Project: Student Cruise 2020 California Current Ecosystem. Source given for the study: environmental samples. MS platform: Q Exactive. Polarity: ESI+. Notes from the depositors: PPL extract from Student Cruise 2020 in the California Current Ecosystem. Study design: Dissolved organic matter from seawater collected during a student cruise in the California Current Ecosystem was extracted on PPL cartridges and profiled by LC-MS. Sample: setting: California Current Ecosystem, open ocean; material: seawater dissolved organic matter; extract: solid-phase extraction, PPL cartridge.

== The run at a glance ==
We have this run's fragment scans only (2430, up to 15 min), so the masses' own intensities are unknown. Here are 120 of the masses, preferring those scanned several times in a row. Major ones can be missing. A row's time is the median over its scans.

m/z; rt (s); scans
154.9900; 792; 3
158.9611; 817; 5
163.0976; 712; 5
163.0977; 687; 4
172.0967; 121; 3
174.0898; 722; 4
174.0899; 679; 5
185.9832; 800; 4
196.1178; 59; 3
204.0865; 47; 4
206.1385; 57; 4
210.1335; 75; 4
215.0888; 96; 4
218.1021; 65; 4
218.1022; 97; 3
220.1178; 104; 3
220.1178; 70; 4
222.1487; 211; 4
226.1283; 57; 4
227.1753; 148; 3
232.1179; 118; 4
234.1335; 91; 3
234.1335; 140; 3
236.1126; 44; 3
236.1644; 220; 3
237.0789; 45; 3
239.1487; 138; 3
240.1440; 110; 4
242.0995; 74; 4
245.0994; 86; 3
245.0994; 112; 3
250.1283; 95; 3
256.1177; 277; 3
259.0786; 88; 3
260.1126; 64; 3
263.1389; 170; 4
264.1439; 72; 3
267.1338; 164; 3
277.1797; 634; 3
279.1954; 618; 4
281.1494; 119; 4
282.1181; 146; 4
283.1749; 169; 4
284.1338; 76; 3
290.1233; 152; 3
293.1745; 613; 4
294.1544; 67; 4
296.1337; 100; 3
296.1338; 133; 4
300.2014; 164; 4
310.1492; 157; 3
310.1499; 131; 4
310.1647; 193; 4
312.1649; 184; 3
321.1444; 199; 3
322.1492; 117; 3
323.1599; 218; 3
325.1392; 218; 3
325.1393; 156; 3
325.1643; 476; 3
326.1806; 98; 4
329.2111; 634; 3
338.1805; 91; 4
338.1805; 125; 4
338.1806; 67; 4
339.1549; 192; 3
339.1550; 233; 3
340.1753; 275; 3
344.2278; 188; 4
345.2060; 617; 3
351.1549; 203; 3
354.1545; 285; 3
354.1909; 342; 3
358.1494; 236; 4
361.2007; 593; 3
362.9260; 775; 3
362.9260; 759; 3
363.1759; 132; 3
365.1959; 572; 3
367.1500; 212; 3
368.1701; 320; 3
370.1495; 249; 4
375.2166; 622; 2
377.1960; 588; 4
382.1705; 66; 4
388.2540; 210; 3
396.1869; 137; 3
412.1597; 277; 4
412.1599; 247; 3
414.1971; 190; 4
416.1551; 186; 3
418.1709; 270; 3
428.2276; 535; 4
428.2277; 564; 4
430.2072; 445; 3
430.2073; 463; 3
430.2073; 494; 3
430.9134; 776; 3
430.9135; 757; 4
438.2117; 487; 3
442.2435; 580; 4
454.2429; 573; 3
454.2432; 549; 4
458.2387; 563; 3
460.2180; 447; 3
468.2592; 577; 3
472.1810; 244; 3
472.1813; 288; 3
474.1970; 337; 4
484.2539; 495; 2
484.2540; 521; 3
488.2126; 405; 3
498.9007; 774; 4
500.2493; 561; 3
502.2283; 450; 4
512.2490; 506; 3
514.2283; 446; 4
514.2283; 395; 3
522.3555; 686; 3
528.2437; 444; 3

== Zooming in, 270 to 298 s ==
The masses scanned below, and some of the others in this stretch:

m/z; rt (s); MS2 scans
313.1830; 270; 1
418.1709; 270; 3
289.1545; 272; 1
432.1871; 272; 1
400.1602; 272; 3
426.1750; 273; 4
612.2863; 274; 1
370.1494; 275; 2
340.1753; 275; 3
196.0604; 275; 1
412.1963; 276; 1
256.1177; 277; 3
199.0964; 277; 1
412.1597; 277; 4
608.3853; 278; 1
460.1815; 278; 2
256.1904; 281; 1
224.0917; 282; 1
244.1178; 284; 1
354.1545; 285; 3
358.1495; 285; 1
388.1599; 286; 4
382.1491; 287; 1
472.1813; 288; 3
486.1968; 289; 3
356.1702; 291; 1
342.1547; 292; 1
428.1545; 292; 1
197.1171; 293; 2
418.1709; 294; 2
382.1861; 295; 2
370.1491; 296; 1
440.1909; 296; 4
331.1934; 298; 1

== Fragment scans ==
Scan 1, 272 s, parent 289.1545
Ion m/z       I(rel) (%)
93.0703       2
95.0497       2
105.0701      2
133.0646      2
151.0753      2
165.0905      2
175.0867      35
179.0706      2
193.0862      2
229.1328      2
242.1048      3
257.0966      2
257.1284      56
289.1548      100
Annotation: Likely formula C16H20N2O3 ([M+H]+, ion C16H21N2O3+).
Peak assignments:
  175.0867: C10H11N2O+
  179.0706: C10H11O3+
  193.0862: C11H13O3+
  257.1284: C15H17N2O2+
  289.1548: C16H21N2O3+ precursor

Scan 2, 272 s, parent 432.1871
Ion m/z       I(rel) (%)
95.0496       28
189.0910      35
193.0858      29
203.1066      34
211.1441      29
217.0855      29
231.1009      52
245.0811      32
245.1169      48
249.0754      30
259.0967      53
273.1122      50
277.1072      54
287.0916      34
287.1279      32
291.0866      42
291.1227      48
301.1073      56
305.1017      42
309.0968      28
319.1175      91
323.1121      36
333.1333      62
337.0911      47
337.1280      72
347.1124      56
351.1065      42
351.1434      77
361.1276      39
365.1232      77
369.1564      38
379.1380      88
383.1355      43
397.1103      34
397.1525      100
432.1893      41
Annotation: Likely formula C19H26O10 ([M+NH4]+, ion C19H30NO10+).

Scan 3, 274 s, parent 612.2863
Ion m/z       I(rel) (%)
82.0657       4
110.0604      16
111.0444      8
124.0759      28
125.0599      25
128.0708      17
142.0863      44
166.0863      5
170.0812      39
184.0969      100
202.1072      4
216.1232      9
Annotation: Ion formula probably C26H46NO15+. Class: Organooxygen compounds.
Peak assignments:
  82.0657: C5H8N+
  110.0604: C6H8NO+
  111.0444: C6H7O2+
  124.0759: C7H10NO+
  125.0599: C7H9O2+
  128.0708: C6H10NO2+
  142.0863: C7H12NO2+
  166.0863: C9H12NO2+
  170.0812: C8H12NO3+
  184.0969: C9H14NO3+
  202.1072: C9H16NO4+
  216.1232: C10H18NO4+

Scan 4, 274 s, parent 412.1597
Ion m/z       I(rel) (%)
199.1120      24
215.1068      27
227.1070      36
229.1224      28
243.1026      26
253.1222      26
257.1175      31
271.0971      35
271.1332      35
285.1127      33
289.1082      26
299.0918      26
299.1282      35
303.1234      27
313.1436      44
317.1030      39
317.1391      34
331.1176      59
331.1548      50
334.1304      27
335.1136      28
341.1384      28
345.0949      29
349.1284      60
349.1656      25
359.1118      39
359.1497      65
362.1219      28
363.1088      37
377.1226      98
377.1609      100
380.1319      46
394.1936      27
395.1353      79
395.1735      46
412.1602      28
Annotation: The ion is C19H26NO9+.
Peak assignments:
  199.1120: C14H15O+
  215.1068: C14H15O2+
  227.1070: C15H15O2+
  229.1224: C15H17O2+
  243.1026: C15H15O3+
  253.1222: C17H17O2+
  257.1175: C16H17O3+
  271.0971: C16H15O4+
  271.1332: C17H19O3+
  285.1127: C17H17O4+
  289.1082: C16H17O5+
  299.0918: C17H15O5+
  299.1282: C18H19O4+
  303.1234: C17H19O5+
  317.1030: C17H17O6+
  317.1391: C18H21O5+
  331.1176: C18H19O6+
  334.1304: C17H20NO6+
  335.1136: C17H19O7+
  349.1284: C18H21O7+
  363.1088: C18H19O8+
  395.1353: C19H23O9+
  412.1602: C19H26NO9+ precursor

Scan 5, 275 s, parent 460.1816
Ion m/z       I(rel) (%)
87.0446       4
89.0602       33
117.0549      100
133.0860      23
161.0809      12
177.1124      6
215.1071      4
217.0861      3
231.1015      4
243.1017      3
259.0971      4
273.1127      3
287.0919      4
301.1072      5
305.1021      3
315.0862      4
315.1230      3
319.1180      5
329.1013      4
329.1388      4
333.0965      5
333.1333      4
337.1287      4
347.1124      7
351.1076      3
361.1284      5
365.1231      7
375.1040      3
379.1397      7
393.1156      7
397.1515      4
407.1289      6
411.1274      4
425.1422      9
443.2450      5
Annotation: Likely formula C20H26O11 ([M+NH4]+, ion C20H30NO11+). This scan alone may not settle the call.
Peak assignments:
  89.0602: C4H9O2+
  117.0549: C5H9O3+
  133.0860: C6H13O3+
  161.0809: C7H13O4+
  177.1124: C8H17O4+
  301.1072: C17H17O5+
  319.1180: C17H19O6+
  333.1333: C18H21O6+
  347.1124: C18H19O7+
  361.1284: C19H21O7+
  365.1231: C18H21O8+
  379.1397: C19H23O8+
  397.1515: C19H25O9+

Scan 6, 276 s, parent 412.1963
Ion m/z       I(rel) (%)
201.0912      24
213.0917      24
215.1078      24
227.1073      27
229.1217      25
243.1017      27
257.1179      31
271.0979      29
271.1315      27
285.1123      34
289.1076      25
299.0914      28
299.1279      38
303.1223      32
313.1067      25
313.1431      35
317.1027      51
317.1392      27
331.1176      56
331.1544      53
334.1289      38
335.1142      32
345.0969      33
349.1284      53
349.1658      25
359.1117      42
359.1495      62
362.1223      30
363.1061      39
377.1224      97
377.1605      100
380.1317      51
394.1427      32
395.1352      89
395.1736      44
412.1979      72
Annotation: The ion is C20H30NO8+.

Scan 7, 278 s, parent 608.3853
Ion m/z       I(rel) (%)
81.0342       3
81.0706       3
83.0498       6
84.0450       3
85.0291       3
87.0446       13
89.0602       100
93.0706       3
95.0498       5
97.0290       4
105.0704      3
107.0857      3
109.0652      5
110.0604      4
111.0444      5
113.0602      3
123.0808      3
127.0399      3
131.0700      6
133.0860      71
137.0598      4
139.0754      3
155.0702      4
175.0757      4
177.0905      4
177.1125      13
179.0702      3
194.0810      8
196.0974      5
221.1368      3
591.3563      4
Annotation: Likely HO-PEG13-OH, OCCOCCOCCOCCOCCOCCOCCOCCOCCOCCOCCOCCOCCO (C26H54O14, [M+NH4]+). Class: Organooxygen compounds.
Chance of each structure for C26H54O14 [M+NH4]+:
  80% HO-PEG13-OH, OCCOCCOCCOCCOCCOCCOCCOCCOCCOCCOCCOCCOCCO
  20% none of these
Peak assignments:
  83.0498: C5H7O+
  87.0446: C4H7O2+
  89.0602: C4H9O2+
  95.0498: C6H7O+
  97.0290: C5H5O2+
  109.0652: C7H9O+
  111.0444: C6H7O2+
  131.0700: C6H11O3+
  133.0860: C6H13O3+
  137.0598: C8H9O2+
  177.1125: C8H17O4+
  194.0810: C10H12NO3+
  196.0974: C10H14NO3+

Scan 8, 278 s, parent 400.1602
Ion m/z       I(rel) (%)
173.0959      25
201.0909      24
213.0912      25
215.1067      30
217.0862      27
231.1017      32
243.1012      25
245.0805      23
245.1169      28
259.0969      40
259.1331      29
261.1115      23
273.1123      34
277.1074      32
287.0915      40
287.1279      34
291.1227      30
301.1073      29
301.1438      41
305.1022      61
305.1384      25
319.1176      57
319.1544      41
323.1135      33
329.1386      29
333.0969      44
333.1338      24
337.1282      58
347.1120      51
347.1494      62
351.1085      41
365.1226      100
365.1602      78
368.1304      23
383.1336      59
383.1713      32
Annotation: The ion is C18H26NO9+.
Peak assignments:
  173.0959: C12H13O+
  201.0909: C13H13O2+
  213.0912: C14H13O2+
  215.1067: C14H15O2+
  217.0862: C13H13O3+
  231.1017: C14H15O3+
  259.0969: C15H15O4+
  259.1331: C16H19O3+
  273.1123: C16H17O4+
  277.1074: C15H17O5+
  287.0915: C16H15O5+
  287.1279: C17H19O4+
  291.1227: C16H19O5+
  301.1073: C17H17O5+
  305.1022: C16H17O6+
  305.1384: C17H21O5+
  319.1176: C17H19O6+
  323.1135: C16H19O7+
  333.0969: C17H17O7+
  337.1282: C17H21O7+
  351.1085: C17H19O8+
  383.1336: C18H23O9+

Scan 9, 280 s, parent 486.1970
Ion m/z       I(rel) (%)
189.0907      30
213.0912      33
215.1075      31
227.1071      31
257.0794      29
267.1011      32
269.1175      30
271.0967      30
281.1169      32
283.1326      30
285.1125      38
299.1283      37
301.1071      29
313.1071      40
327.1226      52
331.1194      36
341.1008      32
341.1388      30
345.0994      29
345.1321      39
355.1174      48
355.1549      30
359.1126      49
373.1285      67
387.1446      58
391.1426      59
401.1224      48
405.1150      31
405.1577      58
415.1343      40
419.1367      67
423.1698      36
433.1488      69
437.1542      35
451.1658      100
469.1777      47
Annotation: Likely formula C22H28O11 ([M+NH4]+, ion C22H32NO11+).

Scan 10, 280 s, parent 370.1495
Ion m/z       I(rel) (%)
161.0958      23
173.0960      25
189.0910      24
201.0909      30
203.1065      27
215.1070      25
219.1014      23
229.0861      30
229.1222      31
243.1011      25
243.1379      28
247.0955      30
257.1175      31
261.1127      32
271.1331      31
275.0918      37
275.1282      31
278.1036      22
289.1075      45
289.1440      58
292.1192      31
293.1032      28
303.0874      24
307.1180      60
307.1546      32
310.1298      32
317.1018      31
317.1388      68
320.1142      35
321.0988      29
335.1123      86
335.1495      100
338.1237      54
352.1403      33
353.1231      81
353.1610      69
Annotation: The ion is C17H24NO8+.
Peak assignments:
  161.0958: C11H13O+
  173.0960: C12H13O+
  189.0910: C12H13O2+
  201.0909: C13H13O2+
  203.1065: C13H15O2+
  215.1070: C14H15O2+
  219.1014: C13H15O3+
  229.0861: C14H13O3+
  229.1222: C15H17O2+
  243.1379: C16H19O2+
  257.1175: C16H17O3+
  261.1127: C15H17O4+
  275.0918: C15H15O5+
  275.1282: C16H19O4+
  278.1036: C14H16NO5+
  289.1075: C16H17O5+
  292.1192: C15H18NO5+
  293.1032: C15H17O6+
  303.0874: C16H15O6+
  307.1180: C16H19O6+
  310.1298: C15H20NO6+
  317.1018: C17H17O6+
  320.1142: C16H18NO6+
  321.0988: C16H17O7+
  335.1123: C17H19O7+
  338.1237: C16H20NO7+
  352.1403: C17H22NO7+
  353.1231: C17H21O8+

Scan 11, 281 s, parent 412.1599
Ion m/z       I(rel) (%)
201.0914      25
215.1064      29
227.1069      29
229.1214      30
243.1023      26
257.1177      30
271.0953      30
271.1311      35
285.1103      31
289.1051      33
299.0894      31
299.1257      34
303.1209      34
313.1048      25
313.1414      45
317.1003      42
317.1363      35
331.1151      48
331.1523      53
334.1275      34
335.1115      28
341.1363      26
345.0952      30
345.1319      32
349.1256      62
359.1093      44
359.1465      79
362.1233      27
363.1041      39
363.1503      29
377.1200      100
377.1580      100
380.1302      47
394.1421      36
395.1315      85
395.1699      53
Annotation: The ion is C19H26NO9+. This scan alone may not settle the call.

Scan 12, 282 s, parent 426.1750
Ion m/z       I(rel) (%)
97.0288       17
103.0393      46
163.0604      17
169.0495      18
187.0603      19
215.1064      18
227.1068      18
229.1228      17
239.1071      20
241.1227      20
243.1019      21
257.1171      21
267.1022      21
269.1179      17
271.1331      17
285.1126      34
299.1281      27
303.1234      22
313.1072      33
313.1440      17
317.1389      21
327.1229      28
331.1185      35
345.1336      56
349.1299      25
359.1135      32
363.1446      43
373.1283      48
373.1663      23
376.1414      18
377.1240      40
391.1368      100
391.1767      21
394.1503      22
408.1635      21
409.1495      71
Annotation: The ion is C20H28NO9+.
Peak assignments:
  97.0288: C5H5O2+
  103.0393: C4H7O3+
  163.0604: C6H11O5+
  169.0495: C8H9O4+
  187.0603: C8H11O5+
  215.1064: C14H15O2+
  227.1068: C15H15O2+
  229.1228: C15H17O2+
  241.1227: C16H17O2+
  243.1019: C15H15O3+
  257.1171: C16H17O3+
  267.1022: C17H15O3+
  269.1179: C17H17O3+
  271.1331: C17H19O3+
  285.1126: C17H17O4+
  299.1281: C18H19O4+
  303.1234: C17H19O5+
  313.1072: C18H17O5+
  313.1440: C19H21O4+
  317.1389: C18H21O5+
  327.1229: C19H19O5+
  331.1185: C18H19O6+
  345.1336: C19H21O6+
  349.1299: C18H21O7+
  359.1135: C19H19O7+
  363.1446: C19H23O7+
  373.1283: C20H21O7+
  376.1414: C19H22NO7+
  377.1240: C19H21O8+
  394.1503: C19H24NO8+
  409.1495: C20H25O9+

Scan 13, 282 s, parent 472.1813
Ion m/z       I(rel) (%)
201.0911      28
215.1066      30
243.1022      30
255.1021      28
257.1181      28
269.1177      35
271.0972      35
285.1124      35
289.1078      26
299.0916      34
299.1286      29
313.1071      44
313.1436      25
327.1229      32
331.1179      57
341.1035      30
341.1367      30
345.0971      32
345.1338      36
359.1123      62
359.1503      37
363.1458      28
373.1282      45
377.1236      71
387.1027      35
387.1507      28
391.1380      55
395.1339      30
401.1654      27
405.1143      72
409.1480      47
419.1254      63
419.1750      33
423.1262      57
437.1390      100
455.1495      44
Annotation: Likely formula C21H26O11 ([M+NH4]+, ion C21H30NO11+).
Peak assignments:
  201.0911: C13H13O2+
  215.1066: C14H15O2+
  243.1022: C15H15O3+
  255.1021: C16H15O3+
  257.1181: C16H17O3+
  289.1078: C16H17O5+
  299.1286: C18H19O4+
  313.1071: C18H17O5+
  313.1436: C19H21O4+
  327.1229: C19H19O5+
  331.1179: C18H19O6+
  341.1035: C19H17O6+
  345.0971: C18H17O7+
  345.1338: C19H21O6+
  359.1123: C19H19O7+
  359.1503: C20H23O6+
  363.1458: C19H23O7+
  373.1282: C20H21O7+
  377.1236: C19H21O8+
  395.1339: C19H23O9+

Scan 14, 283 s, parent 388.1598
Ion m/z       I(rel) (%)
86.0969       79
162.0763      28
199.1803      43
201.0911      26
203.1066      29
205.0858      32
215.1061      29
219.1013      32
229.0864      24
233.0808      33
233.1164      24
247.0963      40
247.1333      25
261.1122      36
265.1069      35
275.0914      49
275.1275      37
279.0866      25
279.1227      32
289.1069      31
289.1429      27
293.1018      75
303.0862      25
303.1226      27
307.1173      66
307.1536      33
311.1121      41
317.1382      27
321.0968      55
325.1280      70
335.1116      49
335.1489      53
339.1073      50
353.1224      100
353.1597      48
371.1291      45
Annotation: The ion is C17H26NO9+. Class: Prenol lipids.
Peak assignments:
  162.0763: C6H12NO4+
  201.0911: C13H13O2+
  203.1066: C13H15O2+
  205.0858: C12H13O3+
  219.1013: C13H15O3+
  229.0864: C14H13O3+
  247.0963: C14H15O4+
  247.1333: C15H19O3+
  261.1122: C15H17O4+
  265.1069: C14H17O5+
  275.0914: C15H15O5+
  279.0866: C14H15O6+
  279.1227: C15H19O5+
  289.1069: C16H17O5+
  293.1018: C15H17O6+
  303.0862: C16H15O6+
  307.1173: C16H19O6+
  321.0968: C16H17O7+
  325.1280: C16H21O7+
  339.1073: C16H19O8+

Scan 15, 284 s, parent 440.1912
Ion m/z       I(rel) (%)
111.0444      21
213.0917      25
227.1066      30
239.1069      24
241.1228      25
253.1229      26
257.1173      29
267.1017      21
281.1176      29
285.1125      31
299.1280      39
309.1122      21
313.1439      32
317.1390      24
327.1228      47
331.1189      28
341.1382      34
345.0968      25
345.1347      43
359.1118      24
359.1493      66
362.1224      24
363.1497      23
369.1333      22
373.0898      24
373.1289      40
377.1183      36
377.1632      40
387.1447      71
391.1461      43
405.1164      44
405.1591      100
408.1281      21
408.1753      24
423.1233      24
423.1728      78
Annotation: Likely formula C21H26O9 ([M+NH4]+, ion C21H30NO9+).
Peak assignments:
  111.0444: C6H7O2+
  213.0917: C14H13O2+
  227.1066: C15H15O2+
  239.1069: C16H15O2+
  241.1228: C16H17O2+
  257.1173: C16H17O3+
  281.1176: C18H17O3+
  299.1280: C18H19O4+
  309.1122: C19H17O4+
  313.1439: C19H21O4+
  317.1390: C18H21O5+
  327.1228: C19H19O5+
  331.1189: C18H19O6+
  341.1382: C20H21O5+
  345.0968: C18H17O7+
  345.1347: C19H21O6+
  359.1493: C20H23O6+
  369.1333: C21H21O6+
  373.1289: C20H21O7+
  387.1447: C21H23O7+

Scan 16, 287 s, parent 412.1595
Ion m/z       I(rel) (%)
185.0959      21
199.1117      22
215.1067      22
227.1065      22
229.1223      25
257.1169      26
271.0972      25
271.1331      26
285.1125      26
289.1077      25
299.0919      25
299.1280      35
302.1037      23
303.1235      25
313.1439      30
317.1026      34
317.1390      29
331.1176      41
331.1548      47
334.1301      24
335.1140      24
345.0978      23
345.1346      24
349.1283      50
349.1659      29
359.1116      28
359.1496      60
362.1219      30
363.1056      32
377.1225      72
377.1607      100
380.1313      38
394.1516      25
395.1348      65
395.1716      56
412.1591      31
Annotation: The ion is C19H26NO9+.
Peak assignments:
  185.0959: C13H13O+
  199.1117: C14H15O+
  215.1067: C14H15O2+
  227.1065: C15H15O2+
  229.1223: C15H17O2+
  271.0972: C16H15O4+
  271.1331: C17H19O3+
  285.1125: C17H17O4+
  289.1077: C16H17O5+
  299.0919: C17H15O5+
  299.1280: C18H19O4+
  302.1037: C16H16NO5+
  303.1235: C17H19O5+
  317.1026: C17H17O6+
  317.1390: C18H21O5+
  331.1176: C18H19O6+
  334.1301: C17H20NO6+
  335.1140: C17H19O7+
  345.0978: C18H17O7+
  349.1283: C18H21O7+
  394.1516: C19H24NO8+
  395.1348: C19H23O9+
  412.1591: C19H26NO9+ precursor

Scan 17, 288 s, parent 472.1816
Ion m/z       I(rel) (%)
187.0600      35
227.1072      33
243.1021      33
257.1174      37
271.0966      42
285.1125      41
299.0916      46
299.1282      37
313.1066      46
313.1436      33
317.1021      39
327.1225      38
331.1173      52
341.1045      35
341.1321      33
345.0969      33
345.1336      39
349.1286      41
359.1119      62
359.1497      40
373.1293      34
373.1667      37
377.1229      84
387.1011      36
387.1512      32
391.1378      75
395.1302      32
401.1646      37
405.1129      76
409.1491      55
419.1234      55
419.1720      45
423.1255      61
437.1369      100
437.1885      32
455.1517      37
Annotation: The ion is C21H30NO11+.

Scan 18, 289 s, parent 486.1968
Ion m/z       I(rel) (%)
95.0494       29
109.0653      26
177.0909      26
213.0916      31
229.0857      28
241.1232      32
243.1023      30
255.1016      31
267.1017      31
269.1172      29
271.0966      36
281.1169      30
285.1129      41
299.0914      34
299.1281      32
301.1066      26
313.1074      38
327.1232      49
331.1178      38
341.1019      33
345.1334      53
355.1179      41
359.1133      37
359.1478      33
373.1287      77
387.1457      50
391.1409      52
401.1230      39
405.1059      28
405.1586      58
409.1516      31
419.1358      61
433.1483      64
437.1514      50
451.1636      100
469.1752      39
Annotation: Likely formula C22H28O11 ([M+NH4]+, ion C22H32NO11+).
Peak assignments:
  95.0494: C6H7O+
  109.0653: C7H9O+
  177.0909: C11H13O2+
  213.0916: C14H13O2+
  229.0857: C14H13O3+
  241.1232: C16H17O2+
  243.1023: C15H15O3+
  255.1016: C16H15O3+
  267.1017: C17H15O3+
  327.1232: C19H19O5+
  341.1019: C19H17O6+
  345.1334: C19H21O6+
  355.1179: C20H19O6+
  359.1133: C19H19O7+
  373.1287: C20H21O7+
  387.1457: C21H23O7+
  391.1409: C20H23O8+
  401.1230: C21H21O8+
  409.1516: C20H25O9+
  419.1358: C21H23O9+

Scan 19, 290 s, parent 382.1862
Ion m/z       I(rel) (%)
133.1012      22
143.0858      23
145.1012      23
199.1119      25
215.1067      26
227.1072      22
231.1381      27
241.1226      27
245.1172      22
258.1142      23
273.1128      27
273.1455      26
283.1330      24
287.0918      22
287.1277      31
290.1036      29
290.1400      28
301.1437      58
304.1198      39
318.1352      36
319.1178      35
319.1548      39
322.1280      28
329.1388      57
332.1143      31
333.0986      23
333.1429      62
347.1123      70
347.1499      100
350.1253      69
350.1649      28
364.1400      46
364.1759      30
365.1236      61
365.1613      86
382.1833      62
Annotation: The ion is C19H28NO7+. This scan alone may not settle the call.
Peak assignments:
  133.1012: C10H13+
  143.0858: C11H11+
  145.1012: C11H13+
  199.1119: C14H15O+
  215.1067: C14H15O2+
  231.1381: C15H19O2+
  241.1226: C16H17O2+
  245.1172: C15H17O3+
  273.1128: C16H17O4+
  283.1330: C18H19O3+
  287.0918: C16H15O5+
  287.1277: C17H19O4+
  290.1400: C16H20NO4+
  301.1437: C18H21O4+
  304.1198: C16H18NO5+
  318.1352: C17H20NO5+
  319.1178: C17H19O6+
  319.1548: C18H23O5+
  329.1388: C19H21O5+
  347.1499: C19H23O6+
  364.1759: C19H26NO6+
  365.1613: C19H25O7+
  382.1833: C19H28NO7+ precursor

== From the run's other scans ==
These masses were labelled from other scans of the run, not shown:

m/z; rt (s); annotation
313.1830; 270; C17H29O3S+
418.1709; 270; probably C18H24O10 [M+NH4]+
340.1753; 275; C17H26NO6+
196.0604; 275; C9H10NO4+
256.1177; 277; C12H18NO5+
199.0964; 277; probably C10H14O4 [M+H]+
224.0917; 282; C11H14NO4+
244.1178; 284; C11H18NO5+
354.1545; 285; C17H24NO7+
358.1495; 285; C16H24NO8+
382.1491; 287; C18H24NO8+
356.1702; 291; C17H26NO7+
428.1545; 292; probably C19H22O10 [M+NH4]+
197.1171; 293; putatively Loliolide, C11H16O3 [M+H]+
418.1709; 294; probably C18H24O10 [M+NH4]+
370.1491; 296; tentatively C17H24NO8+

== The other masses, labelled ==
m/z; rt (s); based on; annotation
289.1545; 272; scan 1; probably C16H20N2O3 [M+H]+
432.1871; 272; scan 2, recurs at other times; probably C19H26O10 [M+NH4]+ (perhaps background, or a peak's tail)
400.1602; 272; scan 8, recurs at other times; C18H26NO9+ (perhaps background, or a peak's tail)
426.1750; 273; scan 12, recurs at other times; C20H28NO9+ (perhaps background, or a peak's tail)
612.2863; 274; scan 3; tentatively C26H46NO15+
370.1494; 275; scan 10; C17H24NO8+
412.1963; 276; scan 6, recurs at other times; probably C20H30NO8+ (perhaps background, or a peak's tail)
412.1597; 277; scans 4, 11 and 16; C19H26NO9+
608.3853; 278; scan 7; likely HO-PEG13-OH, C26H54O14 [M+NH4]+, usually a lab contaminant
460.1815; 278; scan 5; probably C20H26O11 [M+NH4]+
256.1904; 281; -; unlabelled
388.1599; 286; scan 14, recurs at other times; C17H26NO9+ (perhaps background, or a peak's tail)
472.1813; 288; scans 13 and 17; probably C21H26O11 [M+NH4]+
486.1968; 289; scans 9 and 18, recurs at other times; probably C22H28O11 [M+NH4]+ (perhaps background, or a peak's tail)
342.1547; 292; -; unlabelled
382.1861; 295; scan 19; probably C19H28NO7+
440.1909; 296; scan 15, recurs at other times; probably C21H26O9 [M+NH4]+ (perhaps background, or a peak's tail)
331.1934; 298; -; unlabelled